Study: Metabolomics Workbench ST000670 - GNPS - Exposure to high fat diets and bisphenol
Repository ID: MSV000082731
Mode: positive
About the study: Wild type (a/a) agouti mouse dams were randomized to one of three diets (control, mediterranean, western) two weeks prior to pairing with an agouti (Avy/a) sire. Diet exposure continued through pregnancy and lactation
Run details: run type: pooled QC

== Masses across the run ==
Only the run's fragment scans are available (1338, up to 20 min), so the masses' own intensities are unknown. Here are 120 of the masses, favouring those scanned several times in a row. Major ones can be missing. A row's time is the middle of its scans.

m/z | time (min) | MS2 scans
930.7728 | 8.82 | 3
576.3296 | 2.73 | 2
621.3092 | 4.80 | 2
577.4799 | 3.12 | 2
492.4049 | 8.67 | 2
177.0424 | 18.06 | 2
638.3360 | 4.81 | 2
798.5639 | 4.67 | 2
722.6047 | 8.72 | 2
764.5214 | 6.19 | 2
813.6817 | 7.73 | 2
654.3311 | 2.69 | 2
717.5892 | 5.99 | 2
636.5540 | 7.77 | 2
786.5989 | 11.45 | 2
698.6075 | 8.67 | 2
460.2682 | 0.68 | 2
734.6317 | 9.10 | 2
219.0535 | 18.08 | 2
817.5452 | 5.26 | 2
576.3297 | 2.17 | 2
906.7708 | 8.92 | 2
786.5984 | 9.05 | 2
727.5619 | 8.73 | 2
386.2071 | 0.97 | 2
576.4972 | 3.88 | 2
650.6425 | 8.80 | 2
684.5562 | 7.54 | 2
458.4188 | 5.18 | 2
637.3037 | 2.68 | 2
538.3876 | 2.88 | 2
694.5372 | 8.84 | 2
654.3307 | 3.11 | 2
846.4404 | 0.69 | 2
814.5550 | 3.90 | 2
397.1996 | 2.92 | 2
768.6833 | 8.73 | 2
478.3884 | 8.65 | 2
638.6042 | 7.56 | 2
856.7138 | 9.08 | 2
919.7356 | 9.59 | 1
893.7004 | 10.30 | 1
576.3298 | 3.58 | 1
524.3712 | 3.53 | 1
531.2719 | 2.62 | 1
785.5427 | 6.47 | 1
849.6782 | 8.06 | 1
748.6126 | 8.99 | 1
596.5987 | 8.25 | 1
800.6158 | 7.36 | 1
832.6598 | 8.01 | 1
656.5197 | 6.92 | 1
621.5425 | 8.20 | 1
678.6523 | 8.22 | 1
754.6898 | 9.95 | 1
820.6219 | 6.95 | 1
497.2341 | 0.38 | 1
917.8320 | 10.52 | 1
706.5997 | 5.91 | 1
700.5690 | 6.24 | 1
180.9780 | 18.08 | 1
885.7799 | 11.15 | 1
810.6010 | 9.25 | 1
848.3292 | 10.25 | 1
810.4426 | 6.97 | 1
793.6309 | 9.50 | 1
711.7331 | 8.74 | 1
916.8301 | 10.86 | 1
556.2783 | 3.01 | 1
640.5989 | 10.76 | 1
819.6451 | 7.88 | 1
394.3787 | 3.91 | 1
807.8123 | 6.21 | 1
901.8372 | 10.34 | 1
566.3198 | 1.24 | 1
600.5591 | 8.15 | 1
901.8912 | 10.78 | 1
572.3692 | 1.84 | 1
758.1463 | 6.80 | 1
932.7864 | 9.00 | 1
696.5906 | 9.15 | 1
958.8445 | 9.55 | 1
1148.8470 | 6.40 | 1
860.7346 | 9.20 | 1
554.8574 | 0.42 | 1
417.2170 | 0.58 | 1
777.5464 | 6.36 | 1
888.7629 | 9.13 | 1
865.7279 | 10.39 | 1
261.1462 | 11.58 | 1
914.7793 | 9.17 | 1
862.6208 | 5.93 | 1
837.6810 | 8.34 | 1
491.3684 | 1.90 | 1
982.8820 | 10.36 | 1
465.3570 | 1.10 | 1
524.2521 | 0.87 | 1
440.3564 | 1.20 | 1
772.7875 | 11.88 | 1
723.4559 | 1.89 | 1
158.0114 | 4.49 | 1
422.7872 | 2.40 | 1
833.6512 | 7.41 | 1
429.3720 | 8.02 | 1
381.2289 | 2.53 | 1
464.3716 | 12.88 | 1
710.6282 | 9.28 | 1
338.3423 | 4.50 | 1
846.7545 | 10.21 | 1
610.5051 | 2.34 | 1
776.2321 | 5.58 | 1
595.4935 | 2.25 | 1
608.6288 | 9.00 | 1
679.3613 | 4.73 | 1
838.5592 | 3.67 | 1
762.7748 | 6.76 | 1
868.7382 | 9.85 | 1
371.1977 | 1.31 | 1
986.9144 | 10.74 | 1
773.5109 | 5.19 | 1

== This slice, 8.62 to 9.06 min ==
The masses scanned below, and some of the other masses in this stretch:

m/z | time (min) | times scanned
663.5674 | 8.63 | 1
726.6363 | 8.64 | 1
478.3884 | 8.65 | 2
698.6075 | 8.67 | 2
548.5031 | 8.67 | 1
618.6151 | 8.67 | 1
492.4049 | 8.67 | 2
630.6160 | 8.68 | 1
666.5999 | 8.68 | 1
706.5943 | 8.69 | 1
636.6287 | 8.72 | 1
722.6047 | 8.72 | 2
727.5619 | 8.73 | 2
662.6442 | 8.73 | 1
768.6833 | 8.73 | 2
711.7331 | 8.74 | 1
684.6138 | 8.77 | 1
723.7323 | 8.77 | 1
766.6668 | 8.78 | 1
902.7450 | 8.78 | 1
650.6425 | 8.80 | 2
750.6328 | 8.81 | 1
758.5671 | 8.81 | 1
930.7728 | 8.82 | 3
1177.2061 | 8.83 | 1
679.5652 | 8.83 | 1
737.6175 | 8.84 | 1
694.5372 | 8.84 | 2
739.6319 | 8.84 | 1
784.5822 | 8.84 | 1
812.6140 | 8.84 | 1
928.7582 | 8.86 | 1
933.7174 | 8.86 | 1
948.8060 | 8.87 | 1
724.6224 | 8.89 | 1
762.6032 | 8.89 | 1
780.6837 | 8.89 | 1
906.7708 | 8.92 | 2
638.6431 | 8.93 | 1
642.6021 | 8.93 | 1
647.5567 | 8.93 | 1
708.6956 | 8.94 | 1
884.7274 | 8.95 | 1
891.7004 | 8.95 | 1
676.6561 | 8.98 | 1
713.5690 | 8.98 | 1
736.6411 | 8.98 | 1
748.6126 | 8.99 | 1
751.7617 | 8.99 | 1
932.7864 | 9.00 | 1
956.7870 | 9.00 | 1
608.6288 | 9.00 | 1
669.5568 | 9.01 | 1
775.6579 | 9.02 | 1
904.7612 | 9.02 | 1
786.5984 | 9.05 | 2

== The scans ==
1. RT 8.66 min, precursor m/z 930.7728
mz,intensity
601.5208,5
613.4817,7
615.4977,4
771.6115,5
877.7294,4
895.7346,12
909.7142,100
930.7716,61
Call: Composition C57H104NO8+; not identified further. A better scan would help confirm this. Some main peaks are unassigned, so the spectrum may be mixed.

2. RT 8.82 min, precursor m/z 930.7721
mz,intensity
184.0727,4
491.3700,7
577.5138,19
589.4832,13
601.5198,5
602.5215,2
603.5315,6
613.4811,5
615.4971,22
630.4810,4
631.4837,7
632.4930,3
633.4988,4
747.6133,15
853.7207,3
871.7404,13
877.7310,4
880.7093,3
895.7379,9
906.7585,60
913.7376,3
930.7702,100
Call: Ion formula probably C57H104NO8+. Estimated probability 0.90. Class: Glycerolipids. A better scan would help confirm this.
Peaks:
  930.7702 C57H104NO8+ precursor
  895.7379 C57H99O7+ loss of H2O + NH3
  877.7310 C57H97O6+ loss of 2 H2O + NH3
  871.7404 C55H99O7+ loss of C2H5NO
  747.6133 C46H83O7+
  631.4837 C38H65NO6+•
  615.4971 C39H67O5+
  613.4811 C39H65O5+
  603.5315 C39H71O4+
  601.5198 C39H69O4+
  589.4832 C37H65O5+
  491.3700 C37H47+

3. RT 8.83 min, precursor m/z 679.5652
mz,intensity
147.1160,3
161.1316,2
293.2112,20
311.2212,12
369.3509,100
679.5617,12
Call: Composition C45H75O4+; not identified further. Estimated probability 0.98.
Peaks:
  679.5617 C45H75O4+ precursor
  369.3509 C27H45+
  311.2212 C18H31O4+
  293.2112 C18H29O3+

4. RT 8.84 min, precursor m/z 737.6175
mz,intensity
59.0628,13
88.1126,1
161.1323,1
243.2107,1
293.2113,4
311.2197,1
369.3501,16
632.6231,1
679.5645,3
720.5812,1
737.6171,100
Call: Ion formula probably C47H81N2O4+. Another ion of the same compound would help confirm this. Estimated probability 0.60.
Peaks:
  737.6171 C47H81N2O4+ precursor
  679.5645 C45H75O4+ loss of C2H6N2
  293.2113 C18H29O3+
  88.1126 C5H14N+

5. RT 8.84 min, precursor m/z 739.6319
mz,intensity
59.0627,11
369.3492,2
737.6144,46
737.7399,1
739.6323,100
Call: Ion formula probably C47H83N2O4+. Another ion of the same compound would help confirm this.

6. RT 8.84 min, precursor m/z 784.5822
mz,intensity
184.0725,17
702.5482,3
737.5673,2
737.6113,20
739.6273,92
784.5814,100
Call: Ion formula probably C44H83NO8P+.

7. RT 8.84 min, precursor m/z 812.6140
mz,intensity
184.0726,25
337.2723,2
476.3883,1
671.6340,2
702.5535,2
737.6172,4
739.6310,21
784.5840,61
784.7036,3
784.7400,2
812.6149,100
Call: Probably PC 38:3, C46H86NO8P, as [M+H]+. Estimated probability 0.89.
Peaks:
  812.6149 C46H87NO8P+ precursor
  784.5840 C44H83NO8P+ loss of C2H4
  184.0726 C5H15NO4P+

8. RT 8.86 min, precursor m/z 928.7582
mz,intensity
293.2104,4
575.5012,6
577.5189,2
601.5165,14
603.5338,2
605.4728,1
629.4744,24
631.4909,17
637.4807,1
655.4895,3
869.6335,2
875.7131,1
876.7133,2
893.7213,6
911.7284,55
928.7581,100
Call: Composition C55H103NNaO8+; not identified further. Another ion of the same compound would help confirm this. Estimated probability 0.94.
Peaks:
  928.7581 C55H103NNaO8+ precursor
  911.7284 C55H100NaO8+ loss of NH3
  655.4895 C39H68NaO6+
  629.4744 C37H66NaO6+

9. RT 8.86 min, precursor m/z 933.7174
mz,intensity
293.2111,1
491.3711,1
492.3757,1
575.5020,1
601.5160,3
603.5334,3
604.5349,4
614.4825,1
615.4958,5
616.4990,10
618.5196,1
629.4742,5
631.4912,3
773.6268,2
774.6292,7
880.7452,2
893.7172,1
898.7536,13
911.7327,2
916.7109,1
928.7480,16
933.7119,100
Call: Composition C57H98NaO8+; not identified further. Another ion of the same compound would help confirm this.

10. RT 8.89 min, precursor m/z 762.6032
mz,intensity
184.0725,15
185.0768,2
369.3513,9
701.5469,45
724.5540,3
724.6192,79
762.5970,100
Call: Ion formula probably C42H85NO8P+.

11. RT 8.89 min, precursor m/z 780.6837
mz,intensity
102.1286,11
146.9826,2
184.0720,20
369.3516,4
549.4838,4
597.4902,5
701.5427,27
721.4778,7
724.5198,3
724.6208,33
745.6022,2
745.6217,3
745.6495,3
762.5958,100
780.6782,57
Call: Mass differences fit C4H8 to 724.6208. Small ions: 102.1286 C6H16N+.

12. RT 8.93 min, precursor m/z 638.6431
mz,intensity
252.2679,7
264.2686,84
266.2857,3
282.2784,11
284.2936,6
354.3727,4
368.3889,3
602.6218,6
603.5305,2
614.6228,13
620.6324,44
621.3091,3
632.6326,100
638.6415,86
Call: Composition C41H84NO3+; not identified further. Estimated probability 0.97. Class: Sphingolipids.
Peaks:
  638.6415 C41H84NO3+ precursor
  620.6324 C41H82NO2+ loss of H2O
  602.6218 C41H80NO+ loss of 2 H2O
  354.3727 C23H48NO+
  284.2936 C18H38NO+
  282.2784 C18H36NO+
  264.2686 C18H34N+
  252.2679 C17H34N+

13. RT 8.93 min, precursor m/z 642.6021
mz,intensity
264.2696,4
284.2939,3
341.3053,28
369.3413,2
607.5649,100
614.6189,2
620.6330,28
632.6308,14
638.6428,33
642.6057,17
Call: The fragments point to diacylglycerol: DG 18:0_18:0, C39H76O5, [M+NH4]+.
Peaks:
  642.6057 C39H80NO5+ precursor
  607.5649 C39H75O4+ loss of H2O + NH3
  341.3053 C21H41O3+
  264.2696 C18H34N+

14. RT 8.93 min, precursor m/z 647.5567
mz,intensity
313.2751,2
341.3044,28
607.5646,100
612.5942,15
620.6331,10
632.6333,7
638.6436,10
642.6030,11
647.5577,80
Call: Appears at about the same time as scan 13, and the two masses fit one molecule, C39H76O5, as [M+NH4]+ there and [M+Na]+ here. That would make the ion C39H76NaO5+.
Peaks:
  647.5577 C39H76NaO5+ precursor
  341.3044 C21H41O3+

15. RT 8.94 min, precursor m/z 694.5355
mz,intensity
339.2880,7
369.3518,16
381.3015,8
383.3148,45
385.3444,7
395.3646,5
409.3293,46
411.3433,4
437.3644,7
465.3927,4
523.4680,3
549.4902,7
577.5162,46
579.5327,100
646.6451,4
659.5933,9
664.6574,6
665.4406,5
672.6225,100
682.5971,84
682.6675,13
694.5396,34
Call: Ion formula probably C37H77NO8P+. A better scan would help confirm this.

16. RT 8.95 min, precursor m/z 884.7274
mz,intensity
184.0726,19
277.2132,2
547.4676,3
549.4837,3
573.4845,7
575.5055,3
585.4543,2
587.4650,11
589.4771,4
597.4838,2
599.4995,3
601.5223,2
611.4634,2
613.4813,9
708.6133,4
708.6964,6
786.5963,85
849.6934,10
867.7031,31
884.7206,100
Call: Mass differences fit NH3 to 867.7031, H2O + NH3 to 849.6934.

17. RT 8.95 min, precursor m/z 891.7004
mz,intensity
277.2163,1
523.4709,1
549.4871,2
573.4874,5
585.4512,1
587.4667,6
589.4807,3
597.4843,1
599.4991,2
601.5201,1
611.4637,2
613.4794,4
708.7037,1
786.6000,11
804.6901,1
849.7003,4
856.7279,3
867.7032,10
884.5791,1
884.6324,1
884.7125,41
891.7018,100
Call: Ion formula probably C55H96NaO7+. Another ion of the same compound would help confirm this.

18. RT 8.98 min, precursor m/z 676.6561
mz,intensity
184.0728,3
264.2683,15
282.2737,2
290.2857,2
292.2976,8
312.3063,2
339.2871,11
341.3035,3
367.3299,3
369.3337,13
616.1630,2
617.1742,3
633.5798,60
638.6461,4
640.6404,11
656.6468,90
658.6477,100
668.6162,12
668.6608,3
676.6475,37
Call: Tentatively the lipid Cer 44:2;O2 (C44H85NO3, [M+H]+).

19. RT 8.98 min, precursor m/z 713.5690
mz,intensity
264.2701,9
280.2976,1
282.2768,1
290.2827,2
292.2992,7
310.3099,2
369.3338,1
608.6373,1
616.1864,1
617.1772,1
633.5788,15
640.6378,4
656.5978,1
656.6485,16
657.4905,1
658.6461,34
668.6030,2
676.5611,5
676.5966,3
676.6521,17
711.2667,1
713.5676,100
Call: Ion formula probably C43H78NaO6+. Another ion of the same compound would help confirm this.

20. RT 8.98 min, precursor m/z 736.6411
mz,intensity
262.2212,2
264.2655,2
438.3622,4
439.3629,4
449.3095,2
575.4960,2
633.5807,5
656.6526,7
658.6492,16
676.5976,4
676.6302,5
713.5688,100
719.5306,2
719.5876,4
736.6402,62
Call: Ion formula probably C45H86NO6+. Some main peaks are unassigned, so the spectrum may be mixed.

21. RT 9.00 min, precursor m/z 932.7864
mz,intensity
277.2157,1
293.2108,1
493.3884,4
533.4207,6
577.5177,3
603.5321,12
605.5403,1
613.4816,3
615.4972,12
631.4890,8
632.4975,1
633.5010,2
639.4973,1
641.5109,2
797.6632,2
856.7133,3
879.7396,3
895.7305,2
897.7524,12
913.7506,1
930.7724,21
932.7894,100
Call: Ion formula probably C57H106NO8+. Estimated probability 0.65.
Peaks:
  932.7894 C57H106NO8+ precursor
  897.7524 C57H101O7+ loss of H2O + NH3
  879.7396 C57H99O6+ loss of 2 H2O + NH3
  856.7133 C54H96O7+•
  615.4972 C39H67O5+
  603.5321 C39H71O4+
  577.5177 C37H69O4+
  533.4207 C33H57O5+
  493.3884 C30H53O5+
  293.2108 C18H29O3+
  277.2157 C18H29O2+

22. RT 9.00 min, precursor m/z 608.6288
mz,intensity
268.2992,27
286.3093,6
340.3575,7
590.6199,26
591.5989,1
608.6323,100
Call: Likely formula C40H81NO2 ([M+H]+, ion C40H82NO2+). Estimated probability 1.00. Class: Fatty Acyls.
Peaks:
  608.6323 C40H82NO2+ precursor
  340.3575 C22H46NO+
  286.3093 C18H40NO+
  268.2992 C18H38N+

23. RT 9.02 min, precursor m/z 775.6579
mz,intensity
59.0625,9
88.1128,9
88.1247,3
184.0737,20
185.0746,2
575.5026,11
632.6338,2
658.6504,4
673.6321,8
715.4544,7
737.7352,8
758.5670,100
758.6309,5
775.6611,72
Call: Ion formula probably C47H87N2O6+. Another ion of the same compound would help confirm this.

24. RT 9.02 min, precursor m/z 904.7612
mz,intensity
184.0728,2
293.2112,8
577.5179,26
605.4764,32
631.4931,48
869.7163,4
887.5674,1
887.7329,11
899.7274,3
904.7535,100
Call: [M+NH4]+ of C55H98O8. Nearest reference: TG 52:4;O2; the fit is partial.
Peaks:
  904.7535 C55H102NO8+ precursor
  887.7329 C55H99O8+ loss of NH3
  631.4931 C39H67O6+
  605.4764 C37H65O6+
  577.5179 C37H69O4+
  293.2112 C18H29O3+

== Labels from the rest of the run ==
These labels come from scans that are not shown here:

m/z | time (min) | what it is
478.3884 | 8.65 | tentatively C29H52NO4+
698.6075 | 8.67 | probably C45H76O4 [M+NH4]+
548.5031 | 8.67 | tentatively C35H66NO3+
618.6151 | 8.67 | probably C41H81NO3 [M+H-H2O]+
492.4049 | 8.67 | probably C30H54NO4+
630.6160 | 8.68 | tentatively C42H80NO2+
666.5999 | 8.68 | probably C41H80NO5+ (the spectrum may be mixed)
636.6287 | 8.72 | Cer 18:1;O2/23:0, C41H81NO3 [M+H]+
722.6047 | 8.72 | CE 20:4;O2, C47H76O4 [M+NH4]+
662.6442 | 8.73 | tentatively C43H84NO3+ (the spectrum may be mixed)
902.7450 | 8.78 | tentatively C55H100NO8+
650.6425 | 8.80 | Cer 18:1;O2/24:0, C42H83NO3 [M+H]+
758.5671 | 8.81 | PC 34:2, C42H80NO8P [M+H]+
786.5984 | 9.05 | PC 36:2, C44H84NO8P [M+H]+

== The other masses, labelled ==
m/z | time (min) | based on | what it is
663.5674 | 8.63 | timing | probably [M+H-H2O]+ of the molecule that gives 698.6075 (C45H76O4)
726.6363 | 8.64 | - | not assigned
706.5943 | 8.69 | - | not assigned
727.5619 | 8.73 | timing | probably [M+Na]+ of the molecule that gives 722.6047 (CE 20:4;O2)
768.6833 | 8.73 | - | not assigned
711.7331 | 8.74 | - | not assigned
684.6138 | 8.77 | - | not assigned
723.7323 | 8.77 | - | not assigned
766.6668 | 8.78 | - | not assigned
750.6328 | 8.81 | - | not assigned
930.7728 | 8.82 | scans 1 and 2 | probably C57H104NO8+ (the spectrum may be mixed)
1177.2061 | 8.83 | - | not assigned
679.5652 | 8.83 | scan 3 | C45H75O4+
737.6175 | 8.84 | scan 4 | tentatively C47H81N2O4+
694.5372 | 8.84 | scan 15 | tentatively C37H77NO8P+
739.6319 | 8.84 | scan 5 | tentatively C47H83N2O4+
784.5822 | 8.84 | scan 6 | tentatively C44H83NO8P+
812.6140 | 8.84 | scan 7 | likely PC 38:3, C46H86NO8P [M+H]+
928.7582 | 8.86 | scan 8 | probably C55H103NNaO8+
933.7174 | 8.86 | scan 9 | probably C57H98NaO8+
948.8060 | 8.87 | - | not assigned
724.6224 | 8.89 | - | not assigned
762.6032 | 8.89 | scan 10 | tentatively C42H85NO8P+
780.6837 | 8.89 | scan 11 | not assigned
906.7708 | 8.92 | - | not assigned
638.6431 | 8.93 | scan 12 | C41H84NO3+
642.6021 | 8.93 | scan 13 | DG 18:0_18:0, C39H76O5 [M+NH4]+
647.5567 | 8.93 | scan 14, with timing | probably [M+Na]+ of the molecule that gives 642.6021 (DG 18:0_18:0)
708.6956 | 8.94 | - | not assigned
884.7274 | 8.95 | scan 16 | not assigned
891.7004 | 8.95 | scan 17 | tentatively C55H96NaO7+
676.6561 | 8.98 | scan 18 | tentatively Cer 44:2;O2, C44H85NO3 [M+H]+
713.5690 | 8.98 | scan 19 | tentatively C43H78NaO6+
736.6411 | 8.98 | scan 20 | tentatively C45H86NO6+ (the spectrum may be mixed)
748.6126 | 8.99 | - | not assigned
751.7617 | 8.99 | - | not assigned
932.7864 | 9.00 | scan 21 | tentatively C57H106NO8+
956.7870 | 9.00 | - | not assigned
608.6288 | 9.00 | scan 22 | probably C40H81NO2 [M+H]+
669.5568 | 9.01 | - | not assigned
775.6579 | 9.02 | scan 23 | tentatively C47H87N2O6+
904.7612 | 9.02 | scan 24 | tentatively TG 52:4;O2 or an isomer, C55H98O8 [M+NH4]+

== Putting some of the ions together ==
- At 8.67 min, 2 masses probably come from one molecule, C45H76O4: 698.6075 [M+NH4]+ and 663.5674 [M+H-H2O]+.
- At 8.72 min, 2 masses probably come from one molecule, CE 20:4;O2 (C47H76O4): 722.6047 [M+NH4]+ and 727.5619 [M+Na]+.
- At 8.93 min, 2 masses probably come from one molecule, DG 18:0_18:0 (C39H76O5): 642.6021 [M+NH4]+ and 647.5567 [M+Na]+.